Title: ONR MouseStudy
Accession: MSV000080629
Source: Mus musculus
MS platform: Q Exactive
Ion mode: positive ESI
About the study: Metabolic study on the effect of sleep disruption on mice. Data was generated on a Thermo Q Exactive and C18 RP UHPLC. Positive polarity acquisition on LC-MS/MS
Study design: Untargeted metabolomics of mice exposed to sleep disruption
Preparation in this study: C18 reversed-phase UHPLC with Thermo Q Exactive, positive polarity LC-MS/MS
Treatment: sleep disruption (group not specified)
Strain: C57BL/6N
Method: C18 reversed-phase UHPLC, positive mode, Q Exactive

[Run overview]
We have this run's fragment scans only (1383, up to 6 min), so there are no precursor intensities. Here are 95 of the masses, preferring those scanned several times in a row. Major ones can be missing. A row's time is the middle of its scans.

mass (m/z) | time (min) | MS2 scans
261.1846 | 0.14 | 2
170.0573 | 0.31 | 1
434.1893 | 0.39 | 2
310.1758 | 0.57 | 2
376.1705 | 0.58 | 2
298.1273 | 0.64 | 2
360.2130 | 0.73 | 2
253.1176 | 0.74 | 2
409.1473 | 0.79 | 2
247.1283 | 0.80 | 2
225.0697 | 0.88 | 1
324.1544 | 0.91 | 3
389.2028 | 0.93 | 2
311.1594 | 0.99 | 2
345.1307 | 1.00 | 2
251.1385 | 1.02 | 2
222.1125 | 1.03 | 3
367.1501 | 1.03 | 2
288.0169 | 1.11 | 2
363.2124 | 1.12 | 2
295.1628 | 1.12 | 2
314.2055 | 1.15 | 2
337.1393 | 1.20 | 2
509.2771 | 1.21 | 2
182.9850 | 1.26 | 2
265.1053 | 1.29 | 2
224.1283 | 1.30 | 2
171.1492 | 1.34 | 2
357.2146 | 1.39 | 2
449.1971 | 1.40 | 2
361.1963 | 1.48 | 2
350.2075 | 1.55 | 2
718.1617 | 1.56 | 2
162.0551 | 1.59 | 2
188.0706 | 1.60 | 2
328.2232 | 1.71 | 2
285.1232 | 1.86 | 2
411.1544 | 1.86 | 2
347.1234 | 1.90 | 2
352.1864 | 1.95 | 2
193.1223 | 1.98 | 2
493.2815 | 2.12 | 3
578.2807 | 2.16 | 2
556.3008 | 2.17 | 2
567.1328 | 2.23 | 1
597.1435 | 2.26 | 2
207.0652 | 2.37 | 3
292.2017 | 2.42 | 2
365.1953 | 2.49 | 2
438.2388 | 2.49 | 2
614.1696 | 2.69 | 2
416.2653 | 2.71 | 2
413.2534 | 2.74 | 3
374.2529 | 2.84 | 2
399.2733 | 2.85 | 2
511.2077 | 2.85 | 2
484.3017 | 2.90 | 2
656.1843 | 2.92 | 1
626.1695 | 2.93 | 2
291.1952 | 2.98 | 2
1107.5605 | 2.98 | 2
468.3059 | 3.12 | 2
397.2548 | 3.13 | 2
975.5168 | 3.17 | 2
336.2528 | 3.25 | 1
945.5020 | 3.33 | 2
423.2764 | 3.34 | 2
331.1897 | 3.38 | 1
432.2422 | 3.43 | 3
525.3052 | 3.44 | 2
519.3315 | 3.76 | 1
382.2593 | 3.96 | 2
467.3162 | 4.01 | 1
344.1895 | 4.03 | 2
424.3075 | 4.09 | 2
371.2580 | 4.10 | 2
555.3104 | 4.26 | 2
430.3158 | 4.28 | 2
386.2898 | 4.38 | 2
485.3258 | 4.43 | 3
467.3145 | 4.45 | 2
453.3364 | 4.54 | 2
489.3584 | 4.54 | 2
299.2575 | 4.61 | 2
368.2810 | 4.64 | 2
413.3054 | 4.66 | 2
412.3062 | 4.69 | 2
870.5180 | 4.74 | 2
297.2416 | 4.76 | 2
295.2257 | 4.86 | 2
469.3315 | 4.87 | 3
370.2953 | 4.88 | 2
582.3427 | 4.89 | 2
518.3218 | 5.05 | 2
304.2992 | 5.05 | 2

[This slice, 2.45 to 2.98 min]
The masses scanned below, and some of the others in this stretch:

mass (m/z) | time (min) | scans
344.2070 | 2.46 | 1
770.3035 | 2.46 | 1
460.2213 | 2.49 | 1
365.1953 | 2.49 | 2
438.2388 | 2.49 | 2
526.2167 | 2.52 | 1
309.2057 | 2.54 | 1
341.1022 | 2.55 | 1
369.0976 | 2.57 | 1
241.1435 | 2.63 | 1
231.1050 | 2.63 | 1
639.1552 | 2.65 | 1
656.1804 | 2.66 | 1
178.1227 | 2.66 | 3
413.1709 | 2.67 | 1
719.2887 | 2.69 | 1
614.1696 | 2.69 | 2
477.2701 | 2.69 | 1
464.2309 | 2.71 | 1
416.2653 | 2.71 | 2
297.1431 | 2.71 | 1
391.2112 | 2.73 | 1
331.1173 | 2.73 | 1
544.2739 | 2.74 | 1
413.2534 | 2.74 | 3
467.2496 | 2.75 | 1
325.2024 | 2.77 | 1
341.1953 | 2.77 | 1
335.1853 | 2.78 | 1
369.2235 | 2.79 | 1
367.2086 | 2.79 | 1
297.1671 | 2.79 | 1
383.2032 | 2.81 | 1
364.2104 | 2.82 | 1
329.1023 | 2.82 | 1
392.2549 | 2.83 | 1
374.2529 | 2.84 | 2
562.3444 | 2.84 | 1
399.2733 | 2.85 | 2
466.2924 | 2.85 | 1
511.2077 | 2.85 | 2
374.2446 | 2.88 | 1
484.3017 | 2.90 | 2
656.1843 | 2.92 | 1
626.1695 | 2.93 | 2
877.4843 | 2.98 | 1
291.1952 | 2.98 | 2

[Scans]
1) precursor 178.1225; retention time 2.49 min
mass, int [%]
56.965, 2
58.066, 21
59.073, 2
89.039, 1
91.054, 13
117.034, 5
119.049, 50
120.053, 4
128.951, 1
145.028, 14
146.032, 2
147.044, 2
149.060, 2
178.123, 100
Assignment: Composition C11H16NO+; not identified further.
Possible structures for C11H16NO [M]+ (probability):
- 16% (2-formylphenyl)methyl-trimethylazanium, C[N+](C)(C)Cc1ccccc1C=O
- 9% trimethyl(phenacyl)azanium, C[N+](C)(C)CC(=O)c1ccccc1
- 6% (3-formylphenyl)methyl-trimethylazanium, C[N+](C)(C)Cc1cccc(C=O)c1
- 69% something else
Peak formulas, by exact mass:
- m/z 58.066 C3H8N+
- m/z 91.054 C7H7+ loss of C4H9NO
- m/z 119.049 C8H7O+ loss of C3H9N
- m/z 178.123 C11H16NO+ (precursor)

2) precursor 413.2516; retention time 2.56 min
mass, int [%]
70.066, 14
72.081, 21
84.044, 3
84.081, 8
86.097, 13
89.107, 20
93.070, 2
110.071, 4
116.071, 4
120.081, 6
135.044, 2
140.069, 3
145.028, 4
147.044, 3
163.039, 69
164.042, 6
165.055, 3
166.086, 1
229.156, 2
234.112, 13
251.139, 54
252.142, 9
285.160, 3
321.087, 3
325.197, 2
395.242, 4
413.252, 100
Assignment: By mass alone: 120.081 C8H10N+, 116.071 C5H10NO2+, 110.071 C5H8N3+, 89.107 C4H13N2+, 86.097 C5H12N+, 84.081 C5H10N+, 72.081 C4H10N+, 70.066 C4H8N+. Commonly read as 86.097 (leucine or isoleucine immonium), 70.066 (proline immonium), though other structures fit.

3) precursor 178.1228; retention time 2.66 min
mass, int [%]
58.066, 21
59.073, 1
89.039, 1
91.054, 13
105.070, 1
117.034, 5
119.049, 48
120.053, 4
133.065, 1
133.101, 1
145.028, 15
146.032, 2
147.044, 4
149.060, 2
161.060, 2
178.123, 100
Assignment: Composition C11H16NO+; not identified further.
Possible structures for C11H16NO [M]+ (probability):
- 16% (2-formylphenyl)methyl-trimethylazanium, C[N+](C)(C)Cc1ccccc1C=O
- 9% trimethyl(phenacyl)azanium, C[N+](C)(C)CC(=O)c1ccccc1
- 6% (3-formylphenyl)methyl-trimethylazanium, C[N+](C)(C)Cc1cccc(C=O)c1
- 69% something else
Peak formulas, by exact mass:
- m/z 58.066 C3H8N+
- m/z 91.054 C7H7+ loss of C4H9NO
- m/z 119.049 C8H7O+ loss of C3H9N
- m/z 178.123 C11H16NO+ (precursor)

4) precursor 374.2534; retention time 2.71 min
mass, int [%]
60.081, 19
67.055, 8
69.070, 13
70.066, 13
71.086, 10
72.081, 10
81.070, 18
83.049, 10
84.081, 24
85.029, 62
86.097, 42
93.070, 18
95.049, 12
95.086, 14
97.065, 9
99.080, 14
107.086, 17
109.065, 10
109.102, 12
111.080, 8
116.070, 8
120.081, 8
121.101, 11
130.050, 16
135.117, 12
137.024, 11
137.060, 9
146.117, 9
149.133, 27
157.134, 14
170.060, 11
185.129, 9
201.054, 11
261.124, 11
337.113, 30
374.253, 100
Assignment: Lipid: CAR 12:1;O2 (C19H35NO6, [M+H]+).
Peak formulas, by exact mass:
- m/z 60.081 C3H10N+
- m/z 67.055 C5H7+
- m/z 69.070 C5H9+
- m/z 70.066 C4H8N+
- m/z 71.086 C5H11+
- m/z 72.081 C4H10N+
- m/z 81.070 C6H9+
- m/z 83.049 C5H7O+
- m/z 84.081 C5H10N+
- m/z 85.029 C4H5O2+
- m/z 86.097 C5H12N+
- m/z 93.070 C7H9+
- m/z 95.049 C6H7O+
- m/z 95.086 C7H11+
- m/z 97.065 C6H9O+
- m/z 99.080 C6H11O+
- m/z 107.086 C8H11+
- m/z 109.065 C7H9O+
- m/z 109.102 C8H13+
- m/z 111.080 C7H11O+
- m/z 116.070 C5H10NO2+
- m/z 120.081 C8H10N+
- m/z 121.101 C9H13+
- m/z 130.050 C5H8NO3+
- m/z 135.117 C10H15+
- m/z 137.024 C7H5O3+
- m/z 137.060 C8H9O2+
- m/z 146.117 C7H16NO2+
- m/z 149.133 C11H17+
- m/z 170.060 C11H8NO+
- m/z 374.253 C19H36NO6+ (precursor)

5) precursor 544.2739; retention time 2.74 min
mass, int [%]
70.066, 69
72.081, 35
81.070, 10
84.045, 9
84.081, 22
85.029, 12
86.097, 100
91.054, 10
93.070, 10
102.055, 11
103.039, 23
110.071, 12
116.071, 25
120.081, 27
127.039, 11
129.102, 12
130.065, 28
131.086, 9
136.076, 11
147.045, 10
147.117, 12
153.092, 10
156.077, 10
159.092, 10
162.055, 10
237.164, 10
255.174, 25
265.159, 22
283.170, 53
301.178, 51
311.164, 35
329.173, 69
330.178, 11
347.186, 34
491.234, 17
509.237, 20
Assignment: Composition C26H42NO11+; not identified further.
Peak formulas, by exact mass:
- m/z 81.070 C6H9+
- m/z 85.029 C4H5O2+
- m/z 91.054 C7H7+
- m/z 93.070 C7H9+
- m/z 103.039 C4H7O3+
- m/z 127.039 C6H7O3+
- m/z 131.086 C10H11+
- m/z 147.045 C9H7O2+
- m/z 147.117 C11H15+
- m/z 153.092 C9H13O2+
- m/z 162.055 C9H8NO2+
- m/z 237.164 C18H21+
- m/z 255.174 C18H23O+
- m/z 265.159 C19H21O+
- m/z 283.170 C19H23O2+
- m/z 301.178 C19H25O3+
- m/z 347.186 C20H27O5+
- m/z 491.234 C22H37NO11+•
- m/z 509.237 C26H37O10+ loss of H2O + NH3

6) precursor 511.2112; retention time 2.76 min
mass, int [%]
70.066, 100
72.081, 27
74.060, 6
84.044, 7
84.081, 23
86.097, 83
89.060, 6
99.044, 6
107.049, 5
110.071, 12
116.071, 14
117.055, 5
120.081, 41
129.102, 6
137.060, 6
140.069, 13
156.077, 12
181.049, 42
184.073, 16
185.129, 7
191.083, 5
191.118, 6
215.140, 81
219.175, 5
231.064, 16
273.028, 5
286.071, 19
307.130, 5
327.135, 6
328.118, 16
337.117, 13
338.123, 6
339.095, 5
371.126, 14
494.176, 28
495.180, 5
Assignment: By mass alone: 129.102 C6H13N2O+, 120.081 C8H10N+, 117.055 C5H9O3+, 116.071 C5H10NO2+, 110.071 C5H8N3+, 99.044 C5H7O2+, 89.060 C4H9O2+, 86.097 C5H12N+, 84.081 C5H10N+, 84.044 C4H6NO+, 74.060 C3H8NO+, 72.081 C4H10N+, 70.066 C4H8N+. Commonly read as 120.081 (phenylalanine immonium), 84.081 (lysine or pipecolate immonium), 70.066 (proline immonium), though other structures fit.

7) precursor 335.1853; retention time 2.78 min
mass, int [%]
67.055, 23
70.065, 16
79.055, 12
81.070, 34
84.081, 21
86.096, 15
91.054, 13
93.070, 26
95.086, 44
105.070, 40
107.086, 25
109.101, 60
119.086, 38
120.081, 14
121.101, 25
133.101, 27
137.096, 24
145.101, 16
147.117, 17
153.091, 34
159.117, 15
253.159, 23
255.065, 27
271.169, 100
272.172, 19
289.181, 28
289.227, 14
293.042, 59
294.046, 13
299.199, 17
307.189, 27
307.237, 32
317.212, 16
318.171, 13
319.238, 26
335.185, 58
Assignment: Neutral losses: CH2O2 to 289.181, CH2O2 + H2O to 271.169. By mass alone: 159.117 C12H15+, 147.117 C11H15+, 145.101 C11H13+, 137.096 C9H13O+, 133.101 C10H13+, 121.101 C9H13+, 120.081 C8H10N+, 119.086 C9H11+, 109.101 C8H13+, 107.086 C8H11+, 105.070 C8H9+, 95.086 C7H11+, 93.070 C7H9+, 91.054 C7H7+, 86.096 C5H12N+, 84.081 C5H10N+, 81.070 C6H9+, 79.055 C6H7+, 70.065 C4H8N+, 67.055 C5H7+. Commonly read as 86.096 (leucine or isoleucine immonium), 84.081 (lysine or pipecolate immonium), 70.065 (proline immonium), though other structures fit.

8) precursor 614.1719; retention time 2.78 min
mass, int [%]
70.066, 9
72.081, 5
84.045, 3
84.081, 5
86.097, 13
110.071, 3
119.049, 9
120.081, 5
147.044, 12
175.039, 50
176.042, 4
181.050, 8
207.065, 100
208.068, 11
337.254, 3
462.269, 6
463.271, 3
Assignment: Composition C26H32NO16+; not identified further.
Peak formulas, by exact mass:
- m/z 119.049 C8H7O+
- m/z 147.044 C9H7O2+
- m/z 175.039 C10H7O3+
- m/z 181.050 C9H9O4+
- m/z 207.065 C11H11O4+

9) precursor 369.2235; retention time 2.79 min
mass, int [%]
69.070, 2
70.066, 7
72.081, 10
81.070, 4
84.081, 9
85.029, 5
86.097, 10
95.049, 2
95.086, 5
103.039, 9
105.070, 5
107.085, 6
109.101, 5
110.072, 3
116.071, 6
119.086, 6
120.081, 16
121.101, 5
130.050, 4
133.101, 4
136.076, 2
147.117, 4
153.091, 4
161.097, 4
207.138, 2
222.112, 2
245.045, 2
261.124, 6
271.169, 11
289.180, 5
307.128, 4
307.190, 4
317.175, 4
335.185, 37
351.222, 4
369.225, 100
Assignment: By mass alone: 147.117 C11H15+, 136.076 C8H10NO+, 133.101 C10H13+, 130.050 C5H8NO3+, 121.101 C9H13+, 120.081 C8H10N+, 119.086 C9H11+, 116.071 C5H10NO2+, 109.101 C8H13+, 107.085 C8H11+, 105.070 C8H9+, 103.039 C4H7O3+, 95.086 C7H11+, 95.049 C6H7O+, 86.097 C5H12N+, 85.029 C4H5O2+, 84.081 C5H10N+, 81.070 C6H9+, 72.081 C4H10N+, 70.066 C4H8N+, 69.070 C5H9+. Commonly read as 120.081 (phenylalanine immonium), 86.097 (leucine or isoleucine immonium), 84.081 (lysine or pipecolate immonium), though other structures fit.

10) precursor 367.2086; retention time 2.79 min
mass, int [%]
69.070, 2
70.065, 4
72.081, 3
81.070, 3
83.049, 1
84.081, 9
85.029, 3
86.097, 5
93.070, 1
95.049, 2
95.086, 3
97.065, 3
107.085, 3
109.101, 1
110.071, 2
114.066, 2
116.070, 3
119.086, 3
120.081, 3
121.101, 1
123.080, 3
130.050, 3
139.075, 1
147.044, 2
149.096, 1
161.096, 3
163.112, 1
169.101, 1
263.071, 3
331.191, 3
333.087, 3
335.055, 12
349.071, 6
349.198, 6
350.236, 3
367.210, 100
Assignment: Neutral losses: H2O to 349.198. By mass alone: 169.101 C13H13+, 130.050 C5H8NO3+, 123.080 C8H11O+, 121.101 C9H13+, 120.081 C8H10N+, 119.086 C9H11+, 116.070 C5H10NO2+, 114.066 C4H8N3O+, 110.071 C5H8N3+, 109.101 C8H13+, 107.085 C8H11+, 97.065 C6H9O+, 95.086 C7H11+, 95.049 C6H7O+, 93.070 C7H9+, 86.097 C5H12N+, 85.029 C4H5O2+, 84.081 C5H10N+, 81.070 C6H9+, 72.081 C4H10N+, 70.065 C4H8N+, 69.070 C5H9+. Commonly read as 120.081 (phenylalanine immonium), 110.071 (histidine immonium), 86.097 (leucine or isoleucine immonium), though other structures fit.

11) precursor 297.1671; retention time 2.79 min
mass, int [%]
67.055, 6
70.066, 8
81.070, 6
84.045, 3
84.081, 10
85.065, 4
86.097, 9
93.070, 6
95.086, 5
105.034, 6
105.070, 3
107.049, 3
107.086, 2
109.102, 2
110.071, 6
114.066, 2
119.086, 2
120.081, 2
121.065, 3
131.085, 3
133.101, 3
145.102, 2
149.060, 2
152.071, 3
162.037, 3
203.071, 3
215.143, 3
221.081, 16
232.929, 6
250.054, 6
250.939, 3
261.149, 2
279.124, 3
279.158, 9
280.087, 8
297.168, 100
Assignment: Neutral losses: H2O to 279.158. By mass alone: 145.102 C11H13+, 133.101 C10H13+, 131.085 C10H11+, 120.081 C8H10N+, 119.086 C9H11+, 114.066 C4H8N3O+, 109.102 C8H13+, 107.086 C8H11+, 105.070 C8H9+, 95.086 C7H11+, 93.070 C7H9+, 86.097 C5H12N+, 85.065 C5H9O+, 84.081 C5H10N+, 84.045 C4H6NO+, 81.070 C6H9+, 70.066 C4H8N+, 67.055 C5H7+. Commonly read as 120.081 (phenylalanine immonium), 86.097 (leucine or isoleucine immonium), 84.081 (lysine or pipecolate immonium), though other structures fit.

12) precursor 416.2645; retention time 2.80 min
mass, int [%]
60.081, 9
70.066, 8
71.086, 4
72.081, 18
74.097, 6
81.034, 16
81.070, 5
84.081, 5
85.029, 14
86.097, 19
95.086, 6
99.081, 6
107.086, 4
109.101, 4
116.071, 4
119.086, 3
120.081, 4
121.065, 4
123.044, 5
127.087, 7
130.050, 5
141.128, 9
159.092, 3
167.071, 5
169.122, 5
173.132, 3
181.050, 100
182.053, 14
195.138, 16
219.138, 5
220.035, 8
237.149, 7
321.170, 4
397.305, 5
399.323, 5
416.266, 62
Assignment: Best ion formula, uncertain: C21H38NO7+.
Peak formulas, by exact mass:
- m/z 60.081 C3H10N+
- m/z 70.066 C4H8N+
- m/z 71.086 C5H11+
- m/z 72.081 C4H10N+
- m/z 74.097 C4H12N+
- m/z 81.034 C5H5O+
- m/z 81.070 C6H9+
- m/z 84.081 C5H10N+
- m/z 85.029 C4H5O2+
- m/z 86.097 C5H12N+
- m/z 95.086 C7H11+
- m/z 99.081 C6H11O+
- m/z 116.071 C5H10NO2+
- m/z 123.044 C7H7O2+
- m/z 130.050 C5H8NO3+
- m/z 141.128 C9H17O+
- m/z 167.071 C9H11O3+
- m/z 169.122 C10H17O2+
- m/z 181.050 C9H9O4+
- m/z 195.138 C12H19O2+
- m/z 219.138 C14H19O2+
- m/z 237.149 C14H21O3+
- m/z 416.266 C21H38NO7+ (precursor)

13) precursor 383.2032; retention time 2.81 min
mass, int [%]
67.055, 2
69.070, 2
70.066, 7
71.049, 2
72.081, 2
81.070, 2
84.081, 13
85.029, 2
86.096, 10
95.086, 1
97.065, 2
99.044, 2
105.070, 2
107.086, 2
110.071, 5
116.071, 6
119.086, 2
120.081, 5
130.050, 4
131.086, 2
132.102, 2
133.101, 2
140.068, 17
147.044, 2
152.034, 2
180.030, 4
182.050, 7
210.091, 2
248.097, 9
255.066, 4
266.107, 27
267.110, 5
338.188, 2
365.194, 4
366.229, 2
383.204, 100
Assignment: Neutral losses: H2O to 365.194. By mass alone: 133.101 C10H13+, 132.102 C6H14NO2+, 131.086 C10H11+, 130.050 C5H8NO3+, 120.081 C8H10N+, 119.086 C9H11+, 116.071 C5H10NO2+, 110.071 C5H8N3+, 107.086 C8H11+, 105.070 C8H9+, 97.065 C6H9O+, 95.086 C7H11+, 86.096 C5H12N+, 85.029 C4H5O2+, 84.081 C5H10N+, 81.070 C6H9+, 72.081 C4H10N+, 71.049 C4H7O+, 70.066 C4H8N+, 69.070 C5H9+, 67.055 C5H7+. Commonly read as 120.081 (phenylalanine immonium), 110.071 (histidine immonium), 86.096 (leucine or isoleucine immonium), though other structures fit.

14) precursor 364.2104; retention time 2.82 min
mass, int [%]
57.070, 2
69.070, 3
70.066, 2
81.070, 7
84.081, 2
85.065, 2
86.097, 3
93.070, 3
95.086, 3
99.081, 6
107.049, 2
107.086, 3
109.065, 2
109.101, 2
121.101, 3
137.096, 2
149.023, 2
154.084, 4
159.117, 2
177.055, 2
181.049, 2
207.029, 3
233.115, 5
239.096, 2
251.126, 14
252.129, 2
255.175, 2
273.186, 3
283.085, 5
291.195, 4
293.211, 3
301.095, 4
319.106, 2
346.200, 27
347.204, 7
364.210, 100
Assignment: Ion C18H31NNaO5+, likely [M+Na]+ of C18H31NO5; structure open.
Peak formulas, by exact mass:
- m/z 57.070 C4H9+
- m/z 69.070 C5H9+
- m/z 70.066 C4H8N+
- m/z 81.070 C6H9+
- m/z 84.081 C5H10N+
- m/z 85.065 C5H9O+
- m/z 86.097 C5H12N+
- m/z 93.070 C7H9+
- m/z 95.086 C7H11+
- m/z 99.081 C6H11O+
- m/z 107.049 C7H7O+
- m/z 107.086 C8H11+
- m/z 109.065 C7H9O+
- m/z 109.101 C8H13+
- m/z 121.101 C9H13+
- m/z 137.096 C9H13O+
- m/z 149.023 C8H5O3+
- m/z 154.084 C6H13NNaO2+
- m/z 159.117 C12H15+
- m/z 177.055 C10H9O3+
- m/z 181.049 C9H9O4+
- m/z 233.115 C12H18NaO3+
- m/z 251.126 C12H20NaO4+
- m/z 273.186 C18H25O2+
- m/z 291.195 C18H27O3+
- m/z 293.211 C18H29O3+ loss of H2NNaO2
- m/z 346.200 C18H29NNaO4+ loss of H2O
- m/z 364.210 C18H31NNaO5+ (precursor)

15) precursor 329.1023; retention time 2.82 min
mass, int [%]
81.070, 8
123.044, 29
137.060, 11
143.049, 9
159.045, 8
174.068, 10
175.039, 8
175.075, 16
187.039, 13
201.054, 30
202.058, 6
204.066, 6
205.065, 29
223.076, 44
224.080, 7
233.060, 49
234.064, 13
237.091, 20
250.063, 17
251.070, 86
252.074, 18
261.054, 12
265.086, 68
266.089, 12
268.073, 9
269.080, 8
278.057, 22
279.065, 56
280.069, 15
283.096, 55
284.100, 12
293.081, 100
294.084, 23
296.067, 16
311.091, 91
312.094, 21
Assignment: Ion C18H17O6+, likely [M+H]+ of C18H16O6; structure open.
Possible structures for C18H16O6 [M+H]+ (probability):
- 18% COc1cc(C=C2CC(c3ccc(O)c(O)c3)OC2=O)ccc1O
- 4% COc1c(O)ccc(C=CC(=O)O)c1C=Cc1ccc(O)c(O)c1
- 78% something else
Peak formulas, by exact mass:
- m/z 81.070 C6H9+
- m/z 123.044 C7H7O2+
- m/z 137.060 C8H9O2+
- m/z 143.049 C10H7O+
- m/z 159.045 C10H7O2+
- m/z 175.039 C10H7O3+
- m/z 175.075 C11H11O2+
- m/z 187.039 C11H7O3+
- m/z 201.054 C12H9O3+
- m/z 205.065 C15H9O+
- m/z 223.076 C15H11O2+
- m/z 233.060 C16H9O2+
- m/z 237.091 C16H13O2+ loss of C2H4O4
- m/z 250.063 C16H10O3+•
- m/z 251.070 C16H11O3+ loss of C2H6O3
- m/z 261.054 C17H9O3+
- m/z 265.086 C17H13O3+ loss of CH2O2 + H2O
- m/z 269.080 C16H13O4+ loss of C2H4O2
- m/z 278.057 C17H10O4+•
- m/z 279.065 C17H11O4+
- m/z 283.096 C17H15O4+ loss of CH2O2
- m/z 293.081 C18H13O4+ loss of 2 H2O
- m/z 296.067 C17H12O5+•
- m/z 311.091 C18H15O5+ loss of H2O

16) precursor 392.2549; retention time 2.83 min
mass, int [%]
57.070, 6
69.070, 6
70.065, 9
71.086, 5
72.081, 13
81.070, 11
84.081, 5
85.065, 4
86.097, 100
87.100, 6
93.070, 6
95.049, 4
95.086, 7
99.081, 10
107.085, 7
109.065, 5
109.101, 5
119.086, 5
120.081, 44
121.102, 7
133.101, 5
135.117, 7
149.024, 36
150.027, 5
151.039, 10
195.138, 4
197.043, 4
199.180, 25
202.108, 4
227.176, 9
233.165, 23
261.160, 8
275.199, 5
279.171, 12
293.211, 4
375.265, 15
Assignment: Tentatively Leu-Ile-Phe, CCC(C)C(NC(=O)C(N)CC(C)C)C(=O)NC(Cc1ccccc1)C(=O)O or a related isomer (C21H33N3O4, [M+H]+). Likely class: Polypeptides.
Peak formulas, by exact mass:
- m/z 57.070 C4H9+
- m/z 69.070 C5H9+
- m/z 70.065 C4H8N+
- m/z 71.086 C5H11+
- m/z 72.081 C4H10N+
- m/z 81.070 C6H9+
- m/z 84.081 C5H10N+
- m/z 86.097 C5H12N+
- m/z 93.070 C7H9+
- m/z 95.049 C6H7O+
- m/z 95.086 C7H11+
- m/z 99.081 C6H11O+
- m/z 107.085 C8H11+
- m/z 109.065 C7H9O+
- m/z 109.101 C8H13+
- m/z 119.086 C9H11+
- m/z 120.081 C8H10N+
- m/z 121.102 C9H13+
- m/z 133.101 C10H13+
- m/z 135.117 C10H15+
- m/z 149.024 C8H5O3+
- m/z 151.039 C8H7O3+
- m/z 199.180 C11H23N2O+
- m/z 202.108 C9H16NO4+
- m/z 227.176 C12H23N2O2+
- m/z 233.165 C14H21N2O+
- m/z 261.160 C15H21N2O2+
- m/z 279.171 C15H23N2O3+
- m/z 293.211 C18H29O3+ loss of C3H5N3O

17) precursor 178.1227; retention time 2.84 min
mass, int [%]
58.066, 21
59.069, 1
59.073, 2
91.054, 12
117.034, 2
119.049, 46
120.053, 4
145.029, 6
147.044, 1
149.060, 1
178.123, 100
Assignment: Composition C11H16NO+; not identified further. Likely class: Benzene and substituted derivatives.
Possible structures for C11H16NO [M]+ (probability):
- 34% (3-formylphenyl)methyl-trimethylazanium, C[N+](C)(C)Cc1cccc(C=O)c1
- 27% (2-formylphenyl)methyl-trimethylazanium, C[N+](C)(C)Cc1ccccc1C=O
- 16% trimethyl(phenacyl)azanium, C[N+](C)(C)CC(=O)c1ccccc1
- 4% (4-formylphenyl)methyl-trimethylazanium, C[N+](C)(C)Cc1ccc(C=O)cc1
- 19% something else
Peak formulas, by exact mass:
- m/z 58.066 C3H8N+
- m/z 91.054 C7H7+ loss of C4H9NO
- m/z 119.049 C8H7O+ loss of C3H9N
- m/z 178.123 C11H16NO+ (precursor)

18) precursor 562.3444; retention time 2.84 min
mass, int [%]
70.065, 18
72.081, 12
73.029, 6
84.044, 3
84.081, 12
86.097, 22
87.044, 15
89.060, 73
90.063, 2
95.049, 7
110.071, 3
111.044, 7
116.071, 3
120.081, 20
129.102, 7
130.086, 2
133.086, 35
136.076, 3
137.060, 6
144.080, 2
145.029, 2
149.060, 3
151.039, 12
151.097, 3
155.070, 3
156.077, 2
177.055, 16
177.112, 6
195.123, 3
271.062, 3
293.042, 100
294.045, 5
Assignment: Best ion formula, uncertain: C24H52NO13+. This spectrum alone may not be enough to confirm it.
Peak formulas, by exact mass:
- m/z 73.029 C3H5O2+
- m/z 87.044 C4H7O2+
- m/z 89.060 C4H9O2+
- m/z 95.049 C6H7O+
- m/z 111.044 C6H7O2+
- m/z 133.086 C6H13O3+
- m/z 137.060 C8H9O2+
- m/z 151.039 C8H7O3+
- m/z 177.055 C10H9O3+
- m/z 177.112 C8H17O4+

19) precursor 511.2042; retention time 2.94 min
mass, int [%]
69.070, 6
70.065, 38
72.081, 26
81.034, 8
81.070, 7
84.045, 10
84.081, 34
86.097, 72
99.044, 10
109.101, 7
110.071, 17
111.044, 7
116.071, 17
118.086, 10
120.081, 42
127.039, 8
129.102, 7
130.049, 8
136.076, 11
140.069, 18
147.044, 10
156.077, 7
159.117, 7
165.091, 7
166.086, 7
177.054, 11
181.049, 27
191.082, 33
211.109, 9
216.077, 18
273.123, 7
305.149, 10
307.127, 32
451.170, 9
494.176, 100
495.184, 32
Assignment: Likely metal adduct ion.

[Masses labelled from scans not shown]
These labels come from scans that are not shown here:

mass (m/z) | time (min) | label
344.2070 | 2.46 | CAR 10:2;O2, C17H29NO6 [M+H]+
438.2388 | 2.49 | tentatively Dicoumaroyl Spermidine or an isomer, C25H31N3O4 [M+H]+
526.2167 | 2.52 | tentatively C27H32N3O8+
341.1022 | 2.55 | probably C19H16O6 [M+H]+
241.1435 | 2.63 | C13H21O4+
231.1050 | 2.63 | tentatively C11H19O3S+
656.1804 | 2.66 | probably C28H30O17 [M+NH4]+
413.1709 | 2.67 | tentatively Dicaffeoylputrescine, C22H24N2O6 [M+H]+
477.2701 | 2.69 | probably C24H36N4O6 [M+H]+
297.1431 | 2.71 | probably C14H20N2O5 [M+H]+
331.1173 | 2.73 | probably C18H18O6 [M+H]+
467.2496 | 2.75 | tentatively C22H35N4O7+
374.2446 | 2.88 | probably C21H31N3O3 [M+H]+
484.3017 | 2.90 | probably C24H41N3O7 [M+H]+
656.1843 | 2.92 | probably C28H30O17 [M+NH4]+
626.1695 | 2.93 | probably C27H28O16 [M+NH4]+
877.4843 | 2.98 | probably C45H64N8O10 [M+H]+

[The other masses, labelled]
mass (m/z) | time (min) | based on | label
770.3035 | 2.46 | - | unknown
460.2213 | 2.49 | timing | probably [M+Na]+ of the molecule that gives 438.2388 (tentatively Dicoumaroyl Spermidine or an isomer)
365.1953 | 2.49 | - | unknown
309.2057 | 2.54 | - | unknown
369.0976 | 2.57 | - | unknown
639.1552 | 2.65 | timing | probably [M+H]+ of the molecule that gives 656.1804 (C28H30O17)
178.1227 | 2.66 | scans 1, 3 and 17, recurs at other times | C11H16NO+ (perhaps background, or a peak's tail)
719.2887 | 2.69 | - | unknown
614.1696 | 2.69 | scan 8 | C26H32NO16+
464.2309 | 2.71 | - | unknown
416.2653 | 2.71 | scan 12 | tentatively C21H38NO7+
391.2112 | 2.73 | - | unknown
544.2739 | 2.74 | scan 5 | C26H42NO11+
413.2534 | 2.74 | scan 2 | unknown
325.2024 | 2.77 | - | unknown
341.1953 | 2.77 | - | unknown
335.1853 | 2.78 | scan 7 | unknown
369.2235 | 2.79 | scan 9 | unknown
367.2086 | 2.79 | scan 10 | unknown
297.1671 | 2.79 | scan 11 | unknown
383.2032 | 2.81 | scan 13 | unknown
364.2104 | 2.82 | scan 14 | probably C18H31NO5 [M+Na]+
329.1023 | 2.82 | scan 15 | probably C18H16O6 [M+H]+
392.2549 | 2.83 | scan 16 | tentatively Leu-Ile-Phe or an isomer, C21H33N3O4 [M+H]+
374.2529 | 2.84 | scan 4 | CAR 12:1;O2, C19H35NO6 [M+H]+
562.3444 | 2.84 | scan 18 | tentatively C24H52NO13+
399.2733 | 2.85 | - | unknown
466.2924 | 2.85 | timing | probably [M+H-H2O]+ of the molecule that gives 484.3017 (C24H41N3O7)
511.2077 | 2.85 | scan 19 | probably a metal adduct ion
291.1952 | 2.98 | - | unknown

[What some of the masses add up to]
- At 2.49 min, 2 masses probably come from one molecule, tentatively Dicoumaroyl Spermidine or an isomer (C25H31N3O4): 438.2388 [M+H]+ and 460.2213 [M+Na]+.
- At 2.66 min, 2 masses probably come from one molecule, C28H30O17: 656.1804 [M+NH4]+ and 639.1552 [M+H]+.
- At 2.90 min, 2 masses probably come from one molecule, C24H41N3O7: 484.3017 [M+H]+ and 466.2924 [M+H-H2O]+.